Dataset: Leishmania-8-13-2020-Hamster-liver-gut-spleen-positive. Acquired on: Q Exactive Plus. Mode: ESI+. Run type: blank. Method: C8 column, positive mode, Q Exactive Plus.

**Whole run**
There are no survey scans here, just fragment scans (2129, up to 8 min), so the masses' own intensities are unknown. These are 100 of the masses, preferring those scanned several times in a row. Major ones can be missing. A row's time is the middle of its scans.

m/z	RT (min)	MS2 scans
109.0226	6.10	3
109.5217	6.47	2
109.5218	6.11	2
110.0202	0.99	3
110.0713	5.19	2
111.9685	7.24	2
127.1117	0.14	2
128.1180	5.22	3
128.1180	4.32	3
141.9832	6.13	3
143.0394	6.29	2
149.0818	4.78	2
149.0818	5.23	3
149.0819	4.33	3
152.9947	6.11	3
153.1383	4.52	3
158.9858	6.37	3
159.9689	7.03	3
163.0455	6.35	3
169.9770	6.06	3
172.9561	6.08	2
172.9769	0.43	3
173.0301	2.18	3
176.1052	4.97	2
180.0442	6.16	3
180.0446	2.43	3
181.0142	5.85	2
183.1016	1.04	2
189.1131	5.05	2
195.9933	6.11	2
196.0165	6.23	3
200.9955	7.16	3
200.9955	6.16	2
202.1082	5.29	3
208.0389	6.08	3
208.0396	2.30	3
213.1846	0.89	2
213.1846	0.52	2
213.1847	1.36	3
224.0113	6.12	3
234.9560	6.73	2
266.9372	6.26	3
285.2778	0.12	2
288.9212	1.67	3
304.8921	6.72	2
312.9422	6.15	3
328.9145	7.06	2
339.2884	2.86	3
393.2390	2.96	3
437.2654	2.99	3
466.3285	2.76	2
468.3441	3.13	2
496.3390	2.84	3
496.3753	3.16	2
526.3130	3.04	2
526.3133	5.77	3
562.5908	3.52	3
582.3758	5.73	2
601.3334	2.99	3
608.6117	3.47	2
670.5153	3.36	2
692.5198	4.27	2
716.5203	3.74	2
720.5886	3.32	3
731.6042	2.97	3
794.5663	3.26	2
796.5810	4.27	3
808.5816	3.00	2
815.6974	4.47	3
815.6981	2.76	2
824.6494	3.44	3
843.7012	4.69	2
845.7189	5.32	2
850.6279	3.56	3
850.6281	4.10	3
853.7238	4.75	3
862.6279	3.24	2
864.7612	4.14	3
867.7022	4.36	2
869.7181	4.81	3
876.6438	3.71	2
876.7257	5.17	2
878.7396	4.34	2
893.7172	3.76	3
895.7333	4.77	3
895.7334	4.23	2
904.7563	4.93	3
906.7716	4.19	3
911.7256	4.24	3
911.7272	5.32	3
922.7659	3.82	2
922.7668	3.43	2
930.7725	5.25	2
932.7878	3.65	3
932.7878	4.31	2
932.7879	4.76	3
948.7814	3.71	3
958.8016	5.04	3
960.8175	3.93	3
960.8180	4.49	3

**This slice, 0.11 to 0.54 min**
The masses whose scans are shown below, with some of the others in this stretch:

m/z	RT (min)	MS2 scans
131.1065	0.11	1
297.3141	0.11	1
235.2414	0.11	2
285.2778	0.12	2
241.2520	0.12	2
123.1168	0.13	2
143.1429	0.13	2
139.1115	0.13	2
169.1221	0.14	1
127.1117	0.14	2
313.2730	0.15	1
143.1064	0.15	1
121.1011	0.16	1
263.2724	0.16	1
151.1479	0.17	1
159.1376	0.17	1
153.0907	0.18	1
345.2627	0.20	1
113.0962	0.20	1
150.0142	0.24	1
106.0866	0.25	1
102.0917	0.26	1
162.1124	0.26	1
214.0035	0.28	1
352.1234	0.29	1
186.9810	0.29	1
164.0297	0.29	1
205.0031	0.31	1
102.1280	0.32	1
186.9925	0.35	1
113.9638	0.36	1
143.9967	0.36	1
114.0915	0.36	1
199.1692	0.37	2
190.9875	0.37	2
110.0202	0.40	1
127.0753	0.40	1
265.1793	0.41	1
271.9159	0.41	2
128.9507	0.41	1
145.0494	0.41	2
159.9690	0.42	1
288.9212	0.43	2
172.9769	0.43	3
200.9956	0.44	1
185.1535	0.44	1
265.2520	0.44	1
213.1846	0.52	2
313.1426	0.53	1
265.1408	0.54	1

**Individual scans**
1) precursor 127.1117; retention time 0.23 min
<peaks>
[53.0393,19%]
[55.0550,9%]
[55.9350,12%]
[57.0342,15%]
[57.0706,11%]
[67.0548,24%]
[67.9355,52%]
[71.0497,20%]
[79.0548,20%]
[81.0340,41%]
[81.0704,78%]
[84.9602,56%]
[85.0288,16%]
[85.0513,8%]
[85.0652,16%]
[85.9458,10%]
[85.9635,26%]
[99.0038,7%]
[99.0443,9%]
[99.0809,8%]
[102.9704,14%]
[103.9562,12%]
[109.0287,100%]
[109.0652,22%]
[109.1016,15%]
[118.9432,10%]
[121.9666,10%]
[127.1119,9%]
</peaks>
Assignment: C8H15O+; most likely C8H14O as [M+H]+. No structure assigned.

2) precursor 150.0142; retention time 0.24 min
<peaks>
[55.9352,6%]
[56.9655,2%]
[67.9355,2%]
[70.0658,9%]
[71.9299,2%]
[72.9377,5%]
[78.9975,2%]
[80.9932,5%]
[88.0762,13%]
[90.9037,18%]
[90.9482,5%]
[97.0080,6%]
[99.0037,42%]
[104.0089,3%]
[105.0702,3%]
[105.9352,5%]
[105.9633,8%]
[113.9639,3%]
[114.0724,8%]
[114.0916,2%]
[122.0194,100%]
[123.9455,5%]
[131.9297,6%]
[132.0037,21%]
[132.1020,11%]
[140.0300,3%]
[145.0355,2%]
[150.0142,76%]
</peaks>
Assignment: Mass differences fit H2O to 132.0037, CO to 122.0194. Formula: undetermined. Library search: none.

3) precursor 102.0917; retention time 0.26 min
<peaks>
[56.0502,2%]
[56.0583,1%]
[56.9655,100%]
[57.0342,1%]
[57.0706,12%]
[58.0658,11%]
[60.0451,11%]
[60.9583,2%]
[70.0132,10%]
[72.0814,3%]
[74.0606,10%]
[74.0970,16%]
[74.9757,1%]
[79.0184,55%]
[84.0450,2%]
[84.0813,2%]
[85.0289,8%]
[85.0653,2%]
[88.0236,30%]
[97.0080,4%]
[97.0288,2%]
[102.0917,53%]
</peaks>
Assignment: Best ion formula, uncertain: C5H12NO+. This scan alone may not settle the call. Much of the strong signal is not assigned to this ion.

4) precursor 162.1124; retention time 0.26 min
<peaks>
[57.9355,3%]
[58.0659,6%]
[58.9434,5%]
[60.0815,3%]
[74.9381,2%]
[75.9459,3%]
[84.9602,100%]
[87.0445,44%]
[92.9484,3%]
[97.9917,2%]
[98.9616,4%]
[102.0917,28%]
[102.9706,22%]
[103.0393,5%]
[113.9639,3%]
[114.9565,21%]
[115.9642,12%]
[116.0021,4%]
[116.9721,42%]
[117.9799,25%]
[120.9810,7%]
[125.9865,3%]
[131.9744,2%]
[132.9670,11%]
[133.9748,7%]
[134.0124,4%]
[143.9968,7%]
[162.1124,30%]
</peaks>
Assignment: Composition C7H16NO3+; not identified further. Much of the strong signal is not assigned to this ion.

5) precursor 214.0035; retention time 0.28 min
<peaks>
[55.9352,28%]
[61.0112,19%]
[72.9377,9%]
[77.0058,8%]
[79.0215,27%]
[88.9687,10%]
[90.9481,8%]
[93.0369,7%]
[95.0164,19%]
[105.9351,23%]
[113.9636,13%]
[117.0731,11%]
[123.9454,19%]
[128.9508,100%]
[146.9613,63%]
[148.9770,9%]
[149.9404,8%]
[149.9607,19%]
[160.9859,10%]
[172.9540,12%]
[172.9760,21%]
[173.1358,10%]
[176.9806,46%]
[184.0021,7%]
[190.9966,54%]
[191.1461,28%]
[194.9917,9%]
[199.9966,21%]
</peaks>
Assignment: Likely inorganic or metal-containing ion. This scan alone may not settle the call. Estimated probability 0.78.

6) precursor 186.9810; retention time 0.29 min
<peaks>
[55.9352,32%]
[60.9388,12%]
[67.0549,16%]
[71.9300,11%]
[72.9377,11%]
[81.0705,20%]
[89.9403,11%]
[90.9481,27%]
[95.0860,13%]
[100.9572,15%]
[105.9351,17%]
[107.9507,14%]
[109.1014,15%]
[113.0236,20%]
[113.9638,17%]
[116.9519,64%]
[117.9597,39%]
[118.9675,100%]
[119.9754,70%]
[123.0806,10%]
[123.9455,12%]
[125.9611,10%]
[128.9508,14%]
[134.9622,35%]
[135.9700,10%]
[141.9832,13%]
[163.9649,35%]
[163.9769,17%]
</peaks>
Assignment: Likely inorganic or metal-containing ion. Estimated probability 0.80.

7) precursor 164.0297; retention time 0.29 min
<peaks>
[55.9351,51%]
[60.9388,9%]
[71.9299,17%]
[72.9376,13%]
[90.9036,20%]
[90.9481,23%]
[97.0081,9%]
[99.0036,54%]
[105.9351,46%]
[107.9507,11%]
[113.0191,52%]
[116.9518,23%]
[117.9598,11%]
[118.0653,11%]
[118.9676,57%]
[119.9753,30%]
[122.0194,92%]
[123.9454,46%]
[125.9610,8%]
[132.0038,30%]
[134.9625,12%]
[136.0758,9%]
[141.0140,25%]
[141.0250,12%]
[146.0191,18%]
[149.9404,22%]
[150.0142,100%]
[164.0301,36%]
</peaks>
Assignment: Mass differences fit H2O to 146.0191, CH4O to 132.0038, C2H2O to 122.0194. Formula: undetermined. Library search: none.

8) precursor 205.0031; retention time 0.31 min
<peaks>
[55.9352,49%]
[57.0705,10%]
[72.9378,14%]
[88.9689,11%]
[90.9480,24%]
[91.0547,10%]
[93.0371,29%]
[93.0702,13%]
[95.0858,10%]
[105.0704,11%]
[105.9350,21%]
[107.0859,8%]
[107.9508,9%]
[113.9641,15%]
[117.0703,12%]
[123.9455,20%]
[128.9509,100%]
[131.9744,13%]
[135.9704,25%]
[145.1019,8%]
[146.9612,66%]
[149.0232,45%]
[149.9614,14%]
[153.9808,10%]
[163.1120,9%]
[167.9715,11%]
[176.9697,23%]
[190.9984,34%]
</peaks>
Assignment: Likely inorganic or metal-containing ion. Estimated probability 0.80.

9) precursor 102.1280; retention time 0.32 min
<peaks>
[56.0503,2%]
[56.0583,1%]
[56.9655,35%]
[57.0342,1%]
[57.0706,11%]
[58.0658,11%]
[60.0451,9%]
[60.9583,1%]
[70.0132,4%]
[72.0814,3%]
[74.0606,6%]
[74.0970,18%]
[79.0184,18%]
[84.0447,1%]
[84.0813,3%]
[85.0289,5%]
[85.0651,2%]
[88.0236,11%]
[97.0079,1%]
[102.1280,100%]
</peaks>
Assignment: C6H16N+; most likely C6H15N as [M+H]+. No structure assigned.

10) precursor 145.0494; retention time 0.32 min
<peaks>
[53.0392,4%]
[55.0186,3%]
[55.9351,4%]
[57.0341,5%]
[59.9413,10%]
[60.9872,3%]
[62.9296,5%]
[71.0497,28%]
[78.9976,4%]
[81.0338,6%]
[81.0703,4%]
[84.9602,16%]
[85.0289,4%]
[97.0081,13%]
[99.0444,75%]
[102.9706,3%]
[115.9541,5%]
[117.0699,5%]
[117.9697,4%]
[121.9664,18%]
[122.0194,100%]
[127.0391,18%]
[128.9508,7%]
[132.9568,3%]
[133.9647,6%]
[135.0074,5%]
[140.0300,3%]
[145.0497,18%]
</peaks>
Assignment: Composition C6H9O4+; not identified further.

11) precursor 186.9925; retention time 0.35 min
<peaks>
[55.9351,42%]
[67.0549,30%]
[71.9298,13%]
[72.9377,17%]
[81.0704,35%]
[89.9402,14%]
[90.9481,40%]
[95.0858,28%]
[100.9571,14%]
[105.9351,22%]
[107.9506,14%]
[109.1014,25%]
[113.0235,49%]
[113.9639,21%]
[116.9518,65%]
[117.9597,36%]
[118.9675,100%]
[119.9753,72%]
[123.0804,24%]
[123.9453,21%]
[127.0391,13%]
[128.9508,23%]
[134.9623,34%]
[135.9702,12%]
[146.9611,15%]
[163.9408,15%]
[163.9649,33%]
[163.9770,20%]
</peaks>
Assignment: Likely inorganic or metal-containing ion. Estimated probability 0.65.

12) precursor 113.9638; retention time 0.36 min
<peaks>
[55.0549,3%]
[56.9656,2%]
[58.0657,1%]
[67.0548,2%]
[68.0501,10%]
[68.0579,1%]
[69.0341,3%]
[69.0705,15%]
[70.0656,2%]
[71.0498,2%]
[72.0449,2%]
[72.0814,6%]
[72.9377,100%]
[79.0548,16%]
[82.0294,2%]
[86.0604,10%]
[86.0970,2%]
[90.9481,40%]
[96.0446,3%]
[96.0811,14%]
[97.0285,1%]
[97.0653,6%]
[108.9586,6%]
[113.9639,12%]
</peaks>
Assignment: Likely iron adduct ion: FeC2H4NO+. Estimated probability 0.97.

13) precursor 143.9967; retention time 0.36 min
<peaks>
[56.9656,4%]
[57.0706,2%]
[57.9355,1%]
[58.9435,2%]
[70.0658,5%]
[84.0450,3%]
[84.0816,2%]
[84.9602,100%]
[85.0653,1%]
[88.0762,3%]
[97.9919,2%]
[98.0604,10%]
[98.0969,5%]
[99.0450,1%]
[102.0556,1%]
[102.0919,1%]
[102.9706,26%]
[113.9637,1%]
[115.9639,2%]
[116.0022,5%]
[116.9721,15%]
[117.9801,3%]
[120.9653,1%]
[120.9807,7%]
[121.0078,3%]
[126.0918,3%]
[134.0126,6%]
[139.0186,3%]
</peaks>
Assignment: Likely calcium adduct ion: CaC4H5N2Na+. Estimated probability 0.80.

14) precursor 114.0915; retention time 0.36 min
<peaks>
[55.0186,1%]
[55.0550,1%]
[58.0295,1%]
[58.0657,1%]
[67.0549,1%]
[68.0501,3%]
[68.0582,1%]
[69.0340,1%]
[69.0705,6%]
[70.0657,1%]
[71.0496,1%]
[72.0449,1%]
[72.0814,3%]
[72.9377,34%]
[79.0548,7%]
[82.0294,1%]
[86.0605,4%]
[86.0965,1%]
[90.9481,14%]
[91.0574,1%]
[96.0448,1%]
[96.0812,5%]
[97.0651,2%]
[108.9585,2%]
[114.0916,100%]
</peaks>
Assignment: C6H12NO+; most likely C6H11NO as [M+H]+. No structure assigned.

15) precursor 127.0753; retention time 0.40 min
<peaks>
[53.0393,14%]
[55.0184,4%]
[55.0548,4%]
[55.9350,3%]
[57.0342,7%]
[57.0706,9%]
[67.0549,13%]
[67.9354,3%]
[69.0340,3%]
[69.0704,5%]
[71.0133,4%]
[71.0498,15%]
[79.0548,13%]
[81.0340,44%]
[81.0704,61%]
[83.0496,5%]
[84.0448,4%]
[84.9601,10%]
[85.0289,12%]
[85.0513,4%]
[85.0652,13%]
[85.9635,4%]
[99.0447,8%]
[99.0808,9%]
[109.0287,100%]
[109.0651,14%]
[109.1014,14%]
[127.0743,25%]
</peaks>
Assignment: Composition C7H11O2+; not identified further. Estimated probability 0.99.
Fragment ions:
  127.0743 C7H11O2+ (precursor)
  109.0651 C7H9O+ (H2O lost)
  99.0808 C6H11O+ (CO lost)
  99.0447 C5H7O2+ (C2H4 lost)
  85.0652 C5H9O+ (C2H2O lost)
  85.0289 C4H5O2+ (C3H6 lost)
  83.0496 C5H7O+ (C2H4O lost)
  81.0704 C6H9+ (CH2O2 lost)
  81.0340 C5H5O+ (C2H6O lost)
  79.0548 C6H7+ (CH4O2 lost)
  71.0498 C4H7O+ (C3H4O lost)
  71.0133 C3H3O2+ (C4H8 lost)
  69.0704 C5H9+ (C2H2O2 lost)
  67.0549 C5H7+ (C2H4O2 lost)
  57.0706 C4H9+ (C3H2O2 lost)
  57.0342 C3H5O+ (C4H6O lost)
  55.0548 C4H7+ (C3H4O2 lost)
  53.0393 C4H5+ (C3H6O2 lost)

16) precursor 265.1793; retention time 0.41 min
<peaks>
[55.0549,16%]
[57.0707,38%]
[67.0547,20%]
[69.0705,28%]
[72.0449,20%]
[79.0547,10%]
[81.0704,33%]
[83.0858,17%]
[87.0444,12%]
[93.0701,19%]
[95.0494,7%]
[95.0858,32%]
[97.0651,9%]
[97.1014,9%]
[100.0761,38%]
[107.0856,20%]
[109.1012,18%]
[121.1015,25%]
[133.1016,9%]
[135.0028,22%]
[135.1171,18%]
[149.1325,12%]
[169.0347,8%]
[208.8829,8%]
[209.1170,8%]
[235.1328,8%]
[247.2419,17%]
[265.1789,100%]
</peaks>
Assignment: Mass differences fit C4H8 to 209.1170. Low-mass fragments fit 149.1325 C11H17+, 135.1171 C10H15+, 133.1016 C10H13+, 121.1015 C9H13+, 109.1012 C8H13+, 107.0856 C8H11+, 100.0761 C5H10NO+, 97.1014 C7H13+, 97.0651 C6H9O+, 95.0858 C7H11+, 95.0494 C6H7O+, 93.0701 C7H9+, 87.0444 C4H7O2+, 83.0858 C6H11+, 81.0704 C6H9+, 79.0547 C6H7+, 72.0449 C3H6NO+, 69.0705 C5H9+, 67.0547 C5H7+, 57.0707 C4H9+, 55.0549 C4H7+. Formula: undetermined. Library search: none.

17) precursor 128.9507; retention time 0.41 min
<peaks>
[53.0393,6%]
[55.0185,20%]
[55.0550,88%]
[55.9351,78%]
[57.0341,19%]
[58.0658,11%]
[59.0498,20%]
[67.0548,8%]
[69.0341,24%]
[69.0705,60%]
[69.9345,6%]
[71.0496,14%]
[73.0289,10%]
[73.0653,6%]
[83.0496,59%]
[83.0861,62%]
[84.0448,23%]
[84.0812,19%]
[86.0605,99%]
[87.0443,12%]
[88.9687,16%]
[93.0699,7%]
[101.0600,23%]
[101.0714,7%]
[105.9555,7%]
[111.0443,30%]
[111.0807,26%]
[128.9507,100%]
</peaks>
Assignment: Formula: undetermined. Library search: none.

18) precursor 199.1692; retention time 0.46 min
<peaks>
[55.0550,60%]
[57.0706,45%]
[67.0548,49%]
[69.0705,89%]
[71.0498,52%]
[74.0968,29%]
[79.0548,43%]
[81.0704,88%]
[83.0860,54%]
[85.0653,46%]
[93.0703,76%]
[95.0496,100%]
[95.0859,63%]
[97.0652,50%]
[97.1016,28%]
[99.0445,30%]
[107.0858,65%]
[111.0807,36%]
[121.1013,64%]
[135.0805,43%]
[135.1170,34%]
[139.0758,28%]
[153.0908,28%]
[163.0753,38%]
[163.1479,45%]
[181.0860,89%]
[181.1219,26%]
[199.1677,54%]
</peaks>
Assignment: Mass differences fit 2 H2O to 163.1479. Low-mass fragments fit 99.0445 C5H7O2+, 97.1016 C7H13+, 97.0652 C6H9O+, 95.0859 C7H11+, 85.0653 C5H9O+, 83.0860 C6H11+, 81.0704 C6H9+, 71.0498 C4H7O+, 69.0705 C5H9+, 67.0548 C5H7+, 57.0706 C4H9+, 55.0550 C4H7+. Formula: undetermined. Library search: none.

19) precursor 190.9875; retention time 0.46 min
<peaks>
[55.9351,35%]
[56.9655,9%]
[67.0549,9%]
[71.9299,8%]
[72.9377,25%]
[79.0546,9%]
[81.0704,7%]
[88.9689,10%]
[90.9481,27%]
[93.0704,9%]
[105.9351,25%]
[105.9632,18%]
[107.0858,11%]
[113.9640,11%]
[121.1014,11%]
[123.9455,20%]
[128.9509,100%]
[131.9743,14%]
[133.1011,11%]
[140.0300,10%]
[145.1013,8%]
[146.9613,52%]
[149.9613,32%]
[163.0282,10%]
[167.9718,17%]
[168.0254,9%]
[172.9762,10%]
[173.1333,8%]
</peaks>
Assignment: Likely inorganic or metal-containing ion. Estimated probability 0.80.

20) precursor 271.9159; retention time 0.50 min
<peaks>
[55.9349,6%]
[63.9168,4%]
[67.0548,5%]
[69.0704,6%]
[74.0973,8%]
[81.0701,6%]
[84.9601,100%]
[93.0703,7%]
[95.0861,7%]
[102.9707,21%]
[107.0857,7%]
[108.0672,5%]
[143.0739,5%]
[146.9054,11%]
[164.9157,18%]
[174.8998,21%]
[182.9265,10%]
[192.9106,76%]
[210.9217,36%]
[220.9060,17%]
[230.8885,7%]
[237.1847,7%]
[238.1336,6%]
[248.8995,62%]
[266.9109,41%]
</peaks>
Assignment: Likely inorganic or metal-containing ion. Estimated probability 0.80.

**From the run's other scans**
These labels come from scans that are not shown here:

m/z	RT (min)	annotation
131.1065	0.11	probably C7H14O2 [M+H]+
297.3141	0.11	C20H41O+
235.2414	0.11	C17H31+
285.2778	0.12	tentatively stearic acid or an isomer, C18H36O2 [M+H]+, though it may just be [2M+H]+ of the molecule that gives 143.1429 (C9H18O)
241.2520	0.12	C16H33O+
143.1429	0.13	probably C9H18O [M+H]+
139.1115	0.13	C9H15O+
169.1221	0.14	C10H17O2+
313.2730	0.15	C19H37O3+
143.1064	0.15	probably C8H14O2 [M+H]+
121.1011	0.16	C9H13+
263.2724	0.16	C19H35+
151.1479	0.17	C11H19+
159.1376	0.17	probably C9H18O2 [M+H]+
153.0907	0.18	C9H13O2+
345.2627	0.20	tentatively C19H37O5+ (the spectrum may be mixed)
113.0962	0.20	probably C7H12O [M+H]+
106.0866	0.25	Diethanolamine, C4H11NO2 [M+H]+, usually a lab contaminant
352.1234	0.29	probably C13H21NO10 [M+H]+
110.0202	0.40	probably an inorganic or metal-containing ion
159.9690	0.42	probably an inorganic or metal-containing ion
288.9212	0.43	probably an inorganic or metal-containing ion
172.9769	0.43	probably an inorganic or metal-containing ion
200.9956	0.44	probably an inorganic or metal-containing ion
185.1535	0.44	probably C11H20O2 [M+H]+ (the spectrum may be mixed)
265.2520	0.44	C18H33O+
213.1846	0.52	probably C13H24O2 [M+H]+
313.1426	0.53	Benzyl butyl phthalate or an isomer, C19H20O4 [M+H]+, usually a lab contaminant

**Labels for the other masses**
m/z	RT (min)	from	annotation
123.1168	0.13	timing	probably [M+H-2H2O]+ of the molecule that gives 159.1376 (C9H18O2)
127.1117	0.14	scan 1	probably C8H14O [M+H]+
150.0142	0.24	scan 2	not assigned
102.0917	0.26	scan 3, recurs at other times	tentatively C5H12NO+ (the spectrum may be mixed) (perhaps background, or a peak's tail)
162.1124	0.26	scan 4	probably C7H16NO3+ (the spectrum may be mixed)
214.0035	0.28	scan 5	probably an inorganic or metal-containing ion
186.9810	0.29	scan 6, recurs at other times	probably an inorganic or metal-containing ion (perhaps background, or a peak's tail)
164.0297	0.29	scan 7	not assigned
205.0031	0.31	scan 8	probably an inorganic or metal-containing ion
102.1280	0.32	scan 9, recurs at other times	probably C6H15N [M+H]+ (perhaps background, or a peak's tail)
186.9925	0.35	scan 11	probably an inorganic or metal-containing ion
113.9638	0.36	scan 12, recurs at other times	probably an iron adduct ion (perhaps background, or a peak's tail)
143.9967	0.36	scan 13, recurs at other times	probably a calcium adduct ion (perhaps background, or a peak's tail)
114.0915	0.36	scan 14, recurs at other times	probably C6H11NO [M+H]+ (perhaps background, or a peak's tail)
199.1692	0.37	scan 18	not assigned
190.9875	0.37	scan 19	probably an inorganic or metal-containing ion
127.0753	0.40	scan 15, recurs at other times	C7H11O2+ (perhaps background, or a peak's tail)
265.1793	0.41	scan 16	not assigned
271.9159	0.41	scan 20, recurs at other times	probably an inorganic or metal-containing ion (perhaps background, or a peak's tail)
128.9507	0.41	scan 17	not assigned
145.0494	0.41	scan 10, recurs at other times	probably C6H9O4+ (perhaps background, or a peak's tail)
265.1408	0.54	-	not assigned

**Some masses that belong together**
- At 0.17 min, 2 masses probably come from one molecule, C9H18O2: 159.1376 [M+H]+ and 123.1168 [M+H-2H2O]+.